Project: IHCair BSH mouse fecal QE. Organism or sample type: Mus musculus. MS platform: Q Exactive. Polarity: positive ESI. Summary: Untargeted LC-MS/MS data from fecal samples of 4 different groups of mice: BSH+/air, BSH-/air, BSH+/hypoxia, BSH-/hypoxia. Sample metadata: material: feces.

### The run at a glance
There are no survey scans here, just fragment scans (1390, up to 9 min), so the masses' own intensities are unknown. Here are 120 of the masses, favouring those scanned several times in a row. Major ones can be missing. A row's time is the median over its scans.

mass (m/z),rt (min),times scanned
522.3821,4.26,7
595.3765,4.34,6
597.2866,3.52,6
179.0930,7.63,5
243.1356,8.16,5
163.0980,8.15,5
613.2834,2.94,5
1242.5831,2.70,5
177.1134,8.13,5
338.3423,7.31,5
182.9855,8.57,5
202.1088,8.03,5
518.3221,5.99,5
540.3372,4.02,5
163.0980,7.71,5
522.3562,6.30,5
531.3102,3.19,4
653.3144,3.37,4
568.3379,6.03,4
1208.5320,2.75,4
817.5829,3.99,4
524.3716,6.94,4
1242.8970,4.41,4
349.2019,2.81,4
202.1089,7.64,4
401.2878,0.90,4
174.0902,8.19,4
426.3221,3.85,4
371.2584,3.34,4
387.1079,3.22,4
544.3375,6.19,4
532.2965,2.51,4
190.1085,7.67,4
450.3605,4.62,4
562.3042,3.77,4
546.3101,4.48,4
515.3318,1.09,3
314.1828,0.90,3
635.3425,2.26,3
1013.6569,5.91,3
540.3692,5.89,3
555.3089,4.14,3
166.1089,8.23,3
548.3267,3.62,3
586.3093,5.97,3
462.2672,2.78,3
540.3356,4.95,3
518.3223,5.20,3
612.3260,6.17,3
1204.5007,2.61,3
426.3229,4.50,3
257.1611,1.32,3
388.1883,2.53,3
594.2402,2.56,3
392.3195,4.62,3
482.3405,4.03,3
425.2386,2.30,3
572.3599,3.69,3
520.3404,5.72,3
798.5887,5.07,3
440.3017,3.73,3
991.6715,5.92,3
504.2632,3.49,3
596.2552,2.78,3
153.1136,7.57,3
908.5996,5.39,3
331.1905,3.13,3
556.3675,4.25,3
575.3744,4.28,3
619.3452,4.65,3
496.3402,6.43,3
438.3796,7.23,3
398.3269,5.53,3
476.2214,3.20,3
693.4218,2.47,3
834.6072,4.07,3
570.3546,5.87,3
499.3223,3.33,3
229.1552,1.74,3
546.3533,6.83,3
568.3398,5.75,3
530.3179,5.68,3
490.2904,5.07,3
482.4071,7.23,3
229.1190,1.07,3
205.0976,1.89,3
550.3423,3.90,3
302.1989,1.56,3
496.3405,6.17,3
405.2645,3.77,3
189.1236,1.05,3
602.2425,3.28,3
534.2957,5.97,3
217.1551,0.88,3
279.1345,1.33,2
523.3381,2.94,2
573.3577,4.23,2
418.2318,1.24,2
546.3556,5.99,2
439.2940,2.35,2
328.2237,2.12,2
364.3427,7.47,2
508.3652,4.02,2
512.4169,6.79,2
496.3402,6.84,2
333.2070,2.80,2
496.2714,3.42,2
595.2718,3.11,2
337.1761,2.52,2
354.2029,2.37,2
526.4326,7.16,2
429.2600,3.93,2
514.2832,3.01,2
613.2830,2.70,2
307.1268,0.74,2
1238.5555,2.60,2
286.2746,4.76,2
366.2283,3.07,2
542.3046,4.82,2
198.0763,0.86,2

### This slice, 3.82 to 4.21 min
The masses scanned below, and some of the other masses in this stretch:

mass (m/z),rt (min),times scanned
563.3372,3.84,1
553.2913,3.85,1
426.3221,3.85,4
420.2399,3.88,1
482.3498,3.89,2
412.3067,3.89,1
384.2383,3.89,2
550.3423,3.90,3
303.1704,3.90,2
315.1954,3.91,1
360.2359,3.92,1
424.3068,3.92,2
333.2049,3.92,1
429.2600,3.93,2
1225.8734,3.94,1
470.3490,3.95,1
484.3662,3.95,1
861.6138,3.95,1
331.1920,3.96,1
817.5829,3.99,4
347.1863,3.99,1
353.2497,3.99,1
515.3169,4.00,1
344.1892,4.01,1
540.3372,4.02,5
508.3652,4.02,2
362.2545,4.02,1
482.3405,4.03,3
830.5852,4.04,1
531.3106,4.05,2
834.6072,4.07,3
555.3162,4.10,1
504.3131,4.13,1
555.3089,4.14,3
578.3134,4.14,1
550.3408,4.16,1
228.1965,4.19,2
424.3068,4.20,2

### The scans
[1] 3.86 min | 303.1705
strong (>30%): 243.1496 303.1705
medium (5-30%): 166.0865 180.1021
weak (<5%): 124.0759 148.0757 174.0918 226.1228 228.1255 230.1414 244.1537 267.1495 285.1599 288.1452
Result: Ion formula C17H23N2O3+; adduct and structure open. Estimated probability 0.99. Class: Tetrapyrroles and derivatives.
Peak assignments:
- m/z 303.1705 C17H23N2O3+ precursor
- m/z 285.1599 C17H21N2O2+ (H2O lost)
- m/z 243.1496 C15H19N2O+ (C2H4O2 lost)
- m/z 180.1021 C10H14NO2+
- m/z 166.0865 C9H12NO2+
- m/z 148.0757 C9H10NO+
- m/z 124.0759 C7H10NO+

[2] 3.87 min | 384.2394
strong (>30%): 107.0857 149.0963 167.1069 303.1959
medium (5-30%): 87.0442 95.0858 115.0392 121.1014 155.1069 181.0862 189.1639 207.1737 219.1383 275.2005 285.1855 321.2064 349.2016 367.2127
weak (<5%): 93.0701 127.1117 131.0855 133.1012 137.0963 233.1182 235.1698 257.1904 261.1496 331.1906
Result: Ion C20H34NO6+, likely [M+NH4]+ of C20H30O6; structure open. Estimated probability 0.94.
Peak assignments:
- m/z 367.2127 C20H31O6+ (NH3 lost)
- m/z 349.2016 C20H29O5+ (H2O + NH3 lost)
- m/z 331.1906 C20H27O4+ (2 H2O + NH3 lost)
- m/z 321.2064 C19H29O4+ (CH5NO2 lost)
- m/z 303.1959 C19H27O3+
- m/z 285.1855 C19H25O2+
- m/z 275.2005 C18H27O2+
- m/z 257.1904 C18H25O+
- m/z 219.1383 C14H19O2+
- m/z 207.1737 C14H23O+
- m/z 189.1639 C14H21+
- m/z 181.0862 C10H13O3+
- m/z 167.1069 C10H15O2+
- m/z 155.1069 C9H15O2+
- m/z 149.0963 C10H13O+
- m/z 133.1012 C10H13+
- m/z 121.1014 C9H13+
- m/z 115.0392 C5H7O3+
- m/z 107.0857 C8H11+
- m/z 95.0858 C7H11+
- m/z 93.0701 C7H9+
- m/z 87.0442 C4H7O2+

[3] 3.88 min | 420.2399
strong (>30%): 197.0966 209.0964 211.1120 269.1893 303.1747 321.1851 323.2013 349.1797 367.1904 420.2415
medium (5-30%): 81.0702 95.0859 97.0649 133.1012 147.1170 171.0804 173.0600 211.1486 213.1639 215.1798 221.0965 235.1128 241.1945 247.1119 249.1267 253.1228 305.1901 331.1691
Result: Low-mass fragments fit 147.1170 C11H15+, 133.1012 C10H13+, 97.0649 C6H9O+, 95.0859 C7H11+, 81.0702 C6H9+. Formula candidates: C23H34NO6+ 0.37. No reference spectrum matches.

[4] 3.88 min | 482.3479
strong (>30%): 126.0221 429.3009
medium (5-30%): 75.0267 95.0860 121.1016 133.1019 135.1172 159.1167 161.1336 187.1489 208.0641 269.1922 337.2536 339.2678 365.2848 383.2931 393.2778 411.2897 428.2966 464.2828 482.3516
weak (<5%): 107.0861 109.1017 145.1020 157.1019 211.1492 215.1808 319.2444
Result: Ion C27H48NO6+, likely [M+NH4]+ of C27H44O6; structure open. Estimated probability 0.92. Class: Steroids and steroid derivatives.
Peak assignments:
- m/z 482.3516 C27H48NO6+ precursor
- m/z 429.3009 C27H41O4+ (2 H2O + NH3 lost)
- m/z 411.2897 C27H39O3+
- m/z 393.2778 C27H37O2+
- m/z 383.2931 C26H39O2+
- m/z 365.2848 C26H37O+
- m/z 339.2678 C24H35O+
- m/z 337.2536 C24H33O+
- m/z 215.1808 C16H23+
- m/z 211.1492 C16H19+
- m/z 187.1489 C14H19+
- m/z 161.1336 C12H17+
- m/z 159.1167 C12H15+
- m/z 157.1019 C12H13+
- m/z 145.1020 C11H13+
- m/z 135.1172 C10H15+
- m/z 133.1019 C10H13+
- m/z 121.1016 C9H13+
- m/z 109.1017 C8H13+
- m/z 107.0861 C8H11+
- m/z 95.0860 C7H11+

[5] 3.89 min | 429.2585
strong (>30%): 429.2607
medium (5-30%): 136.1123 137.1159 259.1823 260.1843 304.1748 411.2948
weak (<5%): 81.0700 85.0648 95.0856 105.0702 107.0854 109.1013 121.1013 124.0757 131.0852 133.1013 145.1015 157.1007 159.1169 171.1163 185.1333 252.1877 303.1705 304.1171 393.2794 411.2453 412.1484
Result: Low-mass fragments fit 171.1163 C13H15+, 159.1169 C12H15+, 157.1007 C12H13+, 145.1015 C11H13+, 136.1123 C9H14N+, 133.1013 C10H13+, 131.0852 C10H11+, 121.1013 C9H13+, 109.1013 C8H13+, 107.0854 C8H11+, 105.0702 C8H9+, 95.0856 C7H11+, 85.0648 C5H9O+, 81.0700 C6H9+. No confident formula. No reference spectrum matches.

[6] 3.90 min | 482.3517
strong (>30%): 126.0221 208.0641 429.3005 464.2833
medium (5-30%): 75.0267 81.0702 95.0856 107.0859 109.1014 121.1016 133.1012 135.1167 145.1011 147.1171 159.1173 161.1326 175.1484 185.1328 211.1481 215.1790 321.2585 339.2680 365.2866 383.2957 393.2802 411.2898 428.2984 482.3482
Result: Low-mass fragments fit 161.1326 C12H17+, 159.1173 C12H15+, 147.1171 C11H15+, 145.1011 C11H13+, 135.1167 C10H15+, 133.1012 C10H13+, 121.1016 C9H13+, 109.1014 C8H13+, 107.0859 C8H11+, 95.0856 C7H11+, 81.0702 C6H9+. No confident formula. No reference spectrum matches.

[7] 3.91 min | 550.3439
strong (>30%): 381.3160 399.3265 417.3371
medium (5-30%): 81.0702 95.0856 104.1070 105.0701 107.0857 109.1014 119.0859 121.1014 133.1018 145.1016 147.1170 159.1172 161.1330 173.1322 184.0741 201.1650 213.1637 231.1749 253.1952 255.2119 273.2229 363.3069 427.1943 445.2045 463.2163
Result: Ion C27H52NO8S+, likely [M+NH4]+ of C27H48O8S; structure open.

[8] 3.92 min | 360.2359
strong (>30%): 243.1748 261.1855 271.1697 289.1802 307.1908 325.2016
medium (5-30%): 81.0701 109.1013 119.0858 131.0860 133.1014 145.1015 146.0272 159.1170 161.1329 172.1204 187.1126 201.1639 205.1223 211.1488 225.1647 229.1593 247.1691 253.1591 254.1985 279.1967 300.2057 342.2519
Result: Ion C18H34NO6+, likely [M+NH4]+ of C18H30O6; structure open. Estimated probability 0.77.
Peak assignments:
- m/z 325.2016 C18H29O5+ (H2O + NH3 lost)
- m/z 307.1908 C18H27O4+ (2 H2O + NH3 lost)
- m/z 289.1802 C18H25O3+
- m/z 279.1967 C17H27O3+
- m/z 271.1697 C18H23O2+
- m/z 261.1855 C17H25O2+
- m/z 247.1691 C16H23O2+
- m/z 243.1748 C17H23O+
- m/z 229.1593 C16H21O+
- m/z 225.1647 C17H21+
- m/z 211.1488 C16H19+
- m/z 201.1639 C15H21+
- m/z 187.1126 C13H15O+
- m/z 161.1329 C12H17+
- m/z 159.1170 C12H15+
- m/z 145.1015 C11H13+
- m/z 133.1014 C10H13+
- m/z 131.0860 C10H11+
- m/z 119.0858 C9H11+
- m/z 109.1013 C8H13+
- m/z 81.0701 C6H9+

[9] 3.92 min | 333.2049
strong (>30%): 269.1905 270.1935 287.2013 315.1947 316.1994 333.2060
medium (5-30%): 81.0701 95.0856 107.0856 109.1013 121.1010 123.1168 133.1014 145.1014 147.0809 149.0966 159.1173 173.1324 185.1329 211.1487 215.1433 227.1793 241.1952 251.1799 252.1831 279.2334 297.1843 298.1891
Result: Ion C20H29O4+, likely [M+H]+ of C20H28O4; structure open. Estimated probability 0.91.
Peak assignments:
- m/z 333.2060 C20H29O4+ precursor
- m/z 315.1947 C20H27O3+ (H2O lost)
- m/z 297.1843 C20H25O2+ (2 H2O lost)
- m/z 287.2013 C19H27O2+ (CH2O2 lost)
- m/z 269.1905 C19H25O+ (CH2O2 + H2O lost)
- m/z 251.1799 C19H23+
- m/z 241.1952 C18H25+ (C2H4O4 lost)
- m/z 227.1793 C17H23+
- m/z 215.1433 C15H19O+
- m/z 211.1487 C16H19+
- m/z 185.1329 C14H17+
- m/z 173.1324 C13H17+
- m/z 159.1173 C12H15+
- m/z 149.0966 C10H13O+
- m/z 147.0809 C10H11O+
- m/z 145.1014 C11H13+
- m/z 133.1014 C10H13+
- m/z 123.1168 C9H15+
- m/z 121.1010 C9H13+
- m/z 109.1013 C8H13+
- m/z 107.0856 C8H11+
- m/z 95.0856 C7H11+
- m/z 81.0701 C6H9+

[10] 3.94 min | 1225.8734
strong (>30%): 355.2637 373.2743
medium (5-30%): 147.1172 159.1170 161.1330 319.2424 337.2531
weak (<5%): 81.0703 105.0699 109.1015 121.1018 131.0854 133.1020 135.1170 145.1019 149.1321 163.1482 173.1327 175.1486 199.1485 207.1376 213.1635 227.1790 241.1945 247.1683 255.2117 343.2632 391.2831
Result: Low-mass fragments fit 161.1330 C12H17+, 159.1170 C12H15+, 147.1172 C11H15+. No confident formula. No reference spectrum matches.

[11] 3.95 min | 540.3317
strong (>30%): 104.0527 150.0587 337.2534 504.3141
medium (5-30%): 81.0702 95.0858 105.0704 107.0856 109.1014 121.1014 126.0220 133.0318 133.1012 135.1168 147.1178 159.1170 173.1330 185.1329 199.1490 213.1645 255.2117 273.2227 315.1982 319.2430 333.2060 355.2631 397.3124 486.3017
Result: Precursor loses 3 H2O to 486.3017, C8H13NO5 to 337.2534. Low-mass fragments fit 173.1330 C13H17+, 159.1170 C12H15+, 147.1178 C11H15+, 135.1168 C10H15+, 133.1012 C10H13+, 121.1014 C9H13+, 109.1014 C8H13+, 107.0856 C8H11+, 105.0704 C8H9+, 95.0858 C7H11+, 81.0702 C6H9+. No confident formula. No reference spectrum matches.

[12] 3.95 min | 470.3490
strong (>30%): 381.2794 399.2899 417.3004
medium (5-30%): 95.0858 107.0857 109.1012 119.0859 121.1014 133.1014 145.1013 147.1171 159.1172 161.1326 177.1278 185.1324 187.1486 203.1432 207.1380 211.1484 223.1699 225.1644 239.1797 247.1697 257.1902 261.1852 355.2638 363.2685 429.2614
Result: Ion C26H48NO6+, likely [M+NH4]+ of C26H44O6; structure open. Estimated probability 0.97. Class: Steroids and steroid derivatives.
Peak assignments:
- m/z 417.3004 C26H41O4+ (2 H2O + NH3 lost)
- m/z 399.2899 C26H39O3+
- m/z 381.2794 C26H37O2+
- m/z 355.2638 C24H35O2+
- m/z 257.1902 C18H25O+
- m/z 247.1697 C16H23O2+
- m/z 239.1797 C18H23+
- m/z 225.1644 C17H21+
- m/z 223.1699 C14H23O2+
- m/z 211.1484 C16H19+
- m/z 207.1380 C13H19O2+
- m/z 203.1432 C14H19O+
- m/z 187.1486 C14H19+
- m/z 185.1324 C14H17+
- m/z 177.1278 C12H17O+
- m/z 161.1326 C12H17+
- m/z 159.1172 C12H15+
- m/z 147.1171 C11H15+
- m/z 145.1013 C11H13+
- m/z 133.1014 C10H13+
- m/z 121.1014 C9H13+
- m/z 119.0859 C9H11+
- m/z 109.1012 C8H13+
- m/z 107.0857 C8H11+
- m/z 95.0858 C7H11+
Candidates for C26H44O6 [M+NH4]+, with the chance of each:
- CCC1C(O)C2C(CC(O)C3(C)C2CC(O)C3C(C)CCC(=O)O)C2(C)CCC(O)CC12, p=0.10
- CCC1C(O)C2C(CC(O)C3(C)C(CCC(CO)C(=O)O)CCC23)C2(C)CCC(O)CC12, p=0.03
- CCC1C(O)C2C(CC(O)C3(C)C(C(C)CC(O)C(=O)O)CCC23)C2(C)CCC(O)CC12, p=0.03
- CC(O)C1C(O)C2C(CC(O)C3(C)C(C(C)CCC(=O)O)CCC23)C2(C)CCC(O)CC12 (in silico), p=0.03
- other, p=0.81

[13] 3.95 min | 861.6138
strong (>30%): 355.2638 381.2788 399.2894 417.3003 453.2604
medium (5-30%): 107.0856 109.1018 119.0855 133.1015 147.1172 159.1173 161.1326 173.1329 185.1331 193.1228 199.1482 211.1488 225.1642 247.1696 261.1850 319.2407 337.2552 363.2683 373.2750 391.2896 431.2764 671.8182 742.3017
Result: Low-mass fragments fit 173.1329 C13H17+, 161.1326 C12H17+, 159.1173 C12H15+, 147.1172 C11H15+, 133.1015 C10H13+, 119.0855 C9H11+, 109.1018 C8H13+, 107.0856 C8H11+. No confident formula. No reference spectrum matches.

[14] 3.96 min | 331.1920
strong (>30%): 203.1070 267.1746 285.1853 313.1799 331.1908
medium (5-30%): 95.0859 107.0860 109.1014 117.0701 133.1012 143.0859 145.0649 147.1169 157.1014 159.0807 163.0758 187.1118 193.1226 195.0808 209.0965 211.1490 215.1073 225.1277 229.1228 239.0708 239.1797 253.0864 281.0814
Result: Ion C20H27O4+, likely [M+H]+ of C20H26O4; structure open. Estimated probability 0.70.
Peak assignments:
- m/z 331.1908 C20H27O4+ precursor
- m/z 313.1799 C20H25O3+ (H2O lost)
- m/z 285.1853 C19H25O2+ (CH2O2 lost)
- m/z 267.1746 C19H23O+ (CH2O2 + H2O lost)
- m/z 239.1797 C18H23+ (C2H4O4 lost)
- m/z 229.1228 C15H17O2+
- m/z 225.1277 C16H17O+
- m/z 215.1073 C14H15O2+
- m/z 211.1490 C16H19+
- m/z 203.1070 C13H15O2+
- m/z 193.1226 C12H17O2+
- m/z 187.1118 C13H15O+
- m/z 163.0758 C10H11O2+
- m/z 159.0807 C11H11O+
- m/z 157.1014 C12H13+
- m/z 147.1169 C11H15+
- m/z 145.0649 C10H9O+
- m/z 143.0859 C11H11+
- m/z 133.1012 C10H13+
- m/z 117.0701 C9H9+
- m/z 109.1014 C8H13+
- m/z 107.0860 C8H11+
- m/z 95.0859 C7H11+
Candidates for C20H26O4 [M+H]+, with the chance of each:
- CC(C(=O)O)c1ccc2c(c1)CCC1C(C)(C(=O)O)CCCC21C, p=0.12
- 15-Hydroxy-7-oxodehydroabietic acid, CC(C)(O)c1ccc2c(c1)C(=O)CC1C(C)(C(=O)O)CCCC21C, p=0.05
- other, p=0.83

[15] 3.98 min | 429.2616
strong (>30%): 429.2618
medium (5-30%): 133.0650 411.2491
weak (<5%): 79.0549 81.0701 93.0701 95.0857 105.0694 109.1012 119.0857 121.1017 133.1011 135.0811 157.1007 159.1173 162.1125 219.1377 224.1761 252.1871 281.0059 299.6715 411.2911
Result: Ion formula probably C24H38NaO5+. Estimated probability 0.66.
Peak assignments:
- m/z 429.2618 C24H38NaO5+ precursor
- m/z 219.1377 C14H19O2+
- m/z 159.1173 C12H15+
- m/z 157.1007 C12H13+
- m/z 135.0811 C9H11O+
- m/z 133.1011 C10H13+
- m/z 133.0650 C9H9O+
- m/z 121.1017 C9H13+
- m/z 119.0857 C9H11+
- m/z 109.1012 C8H13+
- m/z 105.0694 C8H9+
- m/z 95.0857 C7H11+
- m/z 93.0701 C7H9+
- m/z 81.0701 C6H9+

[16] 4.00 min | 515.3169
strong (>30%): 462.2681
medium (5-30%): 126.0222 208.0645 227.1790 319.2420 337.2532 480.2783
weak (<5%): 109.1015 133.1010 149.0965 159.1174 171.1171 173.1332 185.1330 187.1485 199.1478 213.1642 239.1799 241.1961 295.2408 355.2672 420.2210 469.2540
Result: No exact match. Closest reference: Taurochenodeoxycholic acid, CC(CCC(=O)NCCS(=O)(=O)O)C1CCC2C3C(O)CC4CC(O)CCC4(C)C3CCC12C ([M+NH4]+ 517.3306), shifted by -2.0157 (-H2). (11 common, 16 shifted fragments) That gives C26H43NO6S ([M+NH4]+). The formula is firmer than the structure.
Peak assignments:
- m/z 480.2783 C26H42NO5S+ (H2O + NH3 lost)
- m/z 462.2681 C26H40NO4S+ (2 H2O + NH3 lost)
- m/z 241.1961 C18H25+
- m/z 239.1799 C18H23+
- m/z 213.1642 C16H21+
- m/z 208.0645 C7H14NO4S+
- m/z 199.1478 C15H19+
- m/z 187.1485 C14H19+
- m/z 185.1330 C14H17+
- m/z 173.1332 C13H17+
- m/z 159.1174 C12H15+
- m/z 133.1010 C10H13+
- m/z 126.0222 C2H8NO3S+
- m/z 109.1015 C8H13+

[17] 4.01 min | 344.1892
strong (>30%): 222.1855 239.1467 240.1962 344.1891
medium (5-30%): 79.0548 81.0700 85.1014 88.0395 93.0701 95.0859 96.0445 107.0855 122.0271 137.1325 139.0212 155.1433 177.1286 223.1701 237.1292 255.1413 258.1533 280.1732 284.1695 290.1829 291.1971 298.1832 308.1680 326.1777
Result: Ion C17H30NO4S+, likely [M+H]+ of C17H29NO4S; structure open. Estimated probability 0.77. Class: Carboxylic acids and derivatives.
Peak assignments:
- m/z 344.1891 C17H30NO4S+ precursor
- m/z 326.1777 C17H28NO3S+ (H2O lost)
- m/z 308.1680 C17H26NO2S+ (2 H2O lost)
- m/z 298.1832 C16H28NO2S+ (CH2O2 lost)
- m/z 284.1695 C15H26NO2S+ (C2H4O2 lost)
- m/z 280.1732 C16H26NOS+ (CH2O2 + H2O lost)
- m/z 258.1533 C13H24NO2S+ (C4H6O2 lost)
- m/z 255.1413 C14H23O2S+ (C3H7NO2 lost)
- m/z 240.1962 C14H26NO2+
- m/z 239.1467 C14H23OS+
- m/z 223.1701 C14H23O2+
- m/z 222.1855 C14H24NO+
- m/z 177.1286 C12H17O+
- m/z 155.1433 C10H19O+
- m/z 139.0212 C7H7OS+
- m/z 137.1325 C10H17+
- m/z 122.0271 C3H8NO2S+
- m/z 107.0855 C8H11+
- m/z 96.0445 C5H6NO+
- m/z 95.0859 C7H11+
- m/z 93.0701 C7H9+
- m/z 88.0395 C3H6NO2+
- m/z 85.1014 C6H13+
- m/z 81.0700 C6H9+
- m/z 79.0548 C6H7+

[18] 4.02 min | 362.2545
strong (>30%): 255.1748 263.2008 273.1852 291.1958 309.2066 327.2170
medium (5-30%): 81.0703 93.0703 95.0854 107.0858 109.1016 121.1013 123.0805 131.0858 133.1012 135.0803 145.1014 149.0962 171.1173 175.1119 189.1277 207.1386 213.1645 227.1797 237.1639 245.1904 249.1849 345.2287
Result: Ion C18H36NO6+, likely [M+NH4]+ of C18H32O6; structure open. Estimated probability 0.98.
Peak assignments:
- m/z 345.2287 C18H33O6+ (NH3 lost)
- m/z 327.2170 C18H31O5+ (H2O + NH3 lost)
- m/z 309.2066 C18H29O4+ (2 H2O + NH3 lost)
- m/z 291.1958 C18H27O3+
- m/z 273.1852 C18H25O2+
- m/z 263.2008 C17H27O2+
- m/z 249.1849 C16H25O2+
- m/z 245.1904 C17H25O+
- m/z 227.1797 C17H23+
- m/z 213.1645 C16H21+
- m/z 189.1277 C13H17O+
- m/z 175.1119 C12H15O+
- m/z 171.1173 C13H15+
- m/z 149.0962 C10H13O+
- m/z 145.1014 C11H13+
- m/z 135.0803 C9H11O+
- m/z 133.1012 C10H13+
- m/z 131.0858 C10H11+
- m/z 123.0805 C8H11O+
- m/z 121.1013 C9H13+
- m/z 109.1016 C8H13+
- m/z 107.0858 C8H11+
- m/z 95.0854 C7H11+
- m/z 93.0703 C7H9+
- m/z 81.0703 C6H9+

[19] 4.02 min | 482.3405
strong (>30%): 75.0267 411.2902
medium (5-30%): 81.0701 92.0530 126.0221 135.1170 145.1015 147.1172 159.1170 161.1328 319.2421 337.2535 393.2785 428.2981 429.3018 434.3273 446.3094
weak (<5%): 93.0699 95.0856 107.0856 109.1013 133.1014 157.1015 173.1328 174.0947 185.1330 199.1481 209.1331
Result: Low-mass fragments fit 161.1328 C12H17+, 159.1170 C12H15+, 147.1172 C11H15+, 145.1015 C11H13+, 135.1170 C10H15+, 81.0701 C6H9+. No confident formula. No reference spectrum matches.

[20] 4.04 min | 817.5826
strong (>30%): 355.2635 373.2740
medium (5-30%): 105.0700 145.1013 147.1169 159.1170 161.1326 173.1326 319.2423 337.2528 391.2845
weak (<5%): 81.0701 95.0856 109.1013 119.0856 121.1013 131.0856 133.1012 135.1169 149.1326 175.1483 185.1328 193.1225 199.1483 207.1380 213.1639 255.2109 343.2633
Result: Ion formula C48H81O10+; adduct and structure open. Estimated probability 1.00. Class: Steroids and steroid derivatives.
Peak assignments:
- m/z 391.2845 C24H39O4+
- m/z 373.2740 C24H37O3+
- m/z 355.2635 C24H35O2+
- m/z 337.2528 C24H33O+
- m/z 319.2423 C24H31+
- m/z 213.1639 C16H21+
- m/z 199.1483 C15H19+
- m/z 173.1326 C13H17+
- m/z 161.1326 C12H17+
- m/z 159.1170 C12H15+
- m/z 147.1169 C11H15+
- m/z 145.1013 C11H13+
- m/z 133.1012 C10H13+
- m/z 105.0700 C8H9+

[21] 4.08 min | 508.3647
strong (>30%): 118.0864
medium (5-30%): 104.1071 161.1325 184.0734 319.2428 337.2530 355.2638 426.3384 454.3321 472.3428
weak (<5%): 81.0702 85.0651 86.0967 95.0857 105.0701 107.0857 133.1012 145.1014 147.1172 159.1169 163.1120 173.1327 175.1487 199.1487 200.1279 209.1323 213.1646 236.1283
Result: Ion C29H50NO6+, likely [M+H]+ of C29H49NO6; structure open. Estimated probability 0.92. Class: Steroids and steroid derivatives.
Peak assignments:
- m/z 472.3428 C29H46NO4+ (2 H2O lost)
- m/z 454.3321 C29H44NO3+ (3 H2O lost)
- m/z 426.3384 C28H44NO2+
- m/z 161.1325 C12H17+
- m/z 159.1169 C12H15+
- m/z 147.1172 C11H15+
- m/z 118.0864 C5H12NO2+
- m/z 104.1071 C5H14NO+

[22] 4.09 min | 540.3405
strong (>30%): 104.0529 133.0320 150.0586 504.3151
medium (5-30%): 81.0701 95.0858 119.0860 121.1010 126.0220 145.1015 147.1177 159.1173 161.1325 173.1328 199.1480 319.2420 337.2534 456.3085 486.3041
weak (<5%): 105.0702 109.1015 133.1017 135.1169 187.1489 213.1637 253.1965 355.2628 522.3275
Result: Low-mass fragments fit 173.1328 C13H17+, 161.1325 C12H17+, 159.1173 C12H15+, 147.1177 C11H15+, 145.1015 C11H13+, 121.1010 C9H13+, 119.0860 C9H11+, 95.0858 C7H11+, 81.0701 C6H9+. No confident formula. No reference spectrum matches.

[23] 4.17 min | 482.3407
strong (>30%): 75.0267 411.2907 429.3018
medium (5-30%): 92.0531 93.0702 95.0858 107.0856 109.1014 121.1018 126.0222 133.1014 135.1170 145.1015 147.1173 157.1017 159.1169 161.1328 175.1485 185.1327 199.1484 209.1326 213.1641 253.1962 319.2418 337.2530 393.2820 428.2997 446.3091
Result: Low-mass fragments fit 161.1328 C12H17+, 159.1169 C12H15+, 157.1017 C12H13+, 147.1173 C11H15+, 145.1015 C11H13+, 135.1170 C10H15+, 133.1014 C10H13+, 121.1018 C9H13+, 109.1014 C8H13+, 107.0856 C8H11+, 95.0858 C7H11+, 93.0702 C7H9+. No confident formula. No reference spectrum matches.

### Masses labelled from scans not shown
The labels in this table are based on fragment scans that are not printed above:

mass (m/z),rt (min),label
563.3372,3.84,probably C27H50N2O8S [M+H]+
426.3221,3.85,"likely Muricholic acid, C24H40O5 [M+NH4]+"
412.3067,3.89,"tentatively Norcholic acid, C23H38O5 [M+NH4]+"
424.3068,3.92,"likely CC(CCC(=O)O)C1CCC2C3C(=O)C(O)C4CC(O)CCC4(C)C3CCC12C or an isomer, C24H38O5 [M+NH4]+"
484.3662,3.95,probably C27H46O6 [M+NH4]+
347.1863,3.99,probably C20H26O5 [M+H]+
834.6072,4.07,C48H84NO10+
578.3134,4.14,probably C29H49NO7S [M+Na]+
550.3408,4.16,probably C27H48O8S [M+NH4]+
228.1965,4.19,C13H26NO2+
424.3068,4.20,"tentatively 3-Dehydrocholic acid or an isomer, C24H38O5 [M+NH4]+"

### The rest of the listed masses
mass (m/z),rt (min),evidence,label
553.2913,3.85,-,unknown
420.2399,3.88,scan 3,unknown
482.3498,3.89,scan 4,probably C27H44O6 [M+NH4]+
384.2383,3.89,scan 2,probably C20H30O6 [M+NH4]+
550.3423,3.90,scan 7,probably C27H48O8S [M+NH4]+
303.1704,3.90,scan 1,C17H23N2O3+
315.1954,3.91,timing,probably [M+H-H2O]+ of the molecule that gives 333.2049 (C20H28O4)
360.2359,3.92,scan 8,probably C18H30O6 [M+NH4]+
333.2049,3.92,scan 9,probably C20H28O4 [M+H]+
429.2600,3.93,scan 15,tentatively C24H38NaO5+
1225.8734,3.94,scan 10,unknown
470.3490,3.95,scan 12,probably C26H44O6 [M+NH4]+
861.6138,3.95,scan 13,unknown
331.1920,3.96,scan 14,probably C20H26O4 [M+H]+
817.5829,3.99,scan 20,C48H81O10+
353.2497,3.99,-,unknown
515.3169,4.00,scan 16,probably C26H43NO6S [M+NH4]+
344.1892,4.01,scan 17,probably C17H29NO4S [M+H]+
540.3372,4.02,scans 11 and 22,unknown
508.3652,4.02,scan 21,probably C29H49NO6 [M+H]+
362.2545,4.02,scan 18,probably C18H32O6 [M+NH4]+
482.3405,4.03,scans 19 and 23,unknown
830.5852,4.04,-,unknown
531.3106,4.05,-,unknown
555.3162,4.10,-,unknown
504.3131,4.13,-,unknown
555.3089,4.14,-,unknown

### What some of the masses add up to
- At 3.92 min, 2 masses probably come from one molecule, C20H28O4: 333.2049 [M+H]+ and 315.1954 [M+H-H2O]+.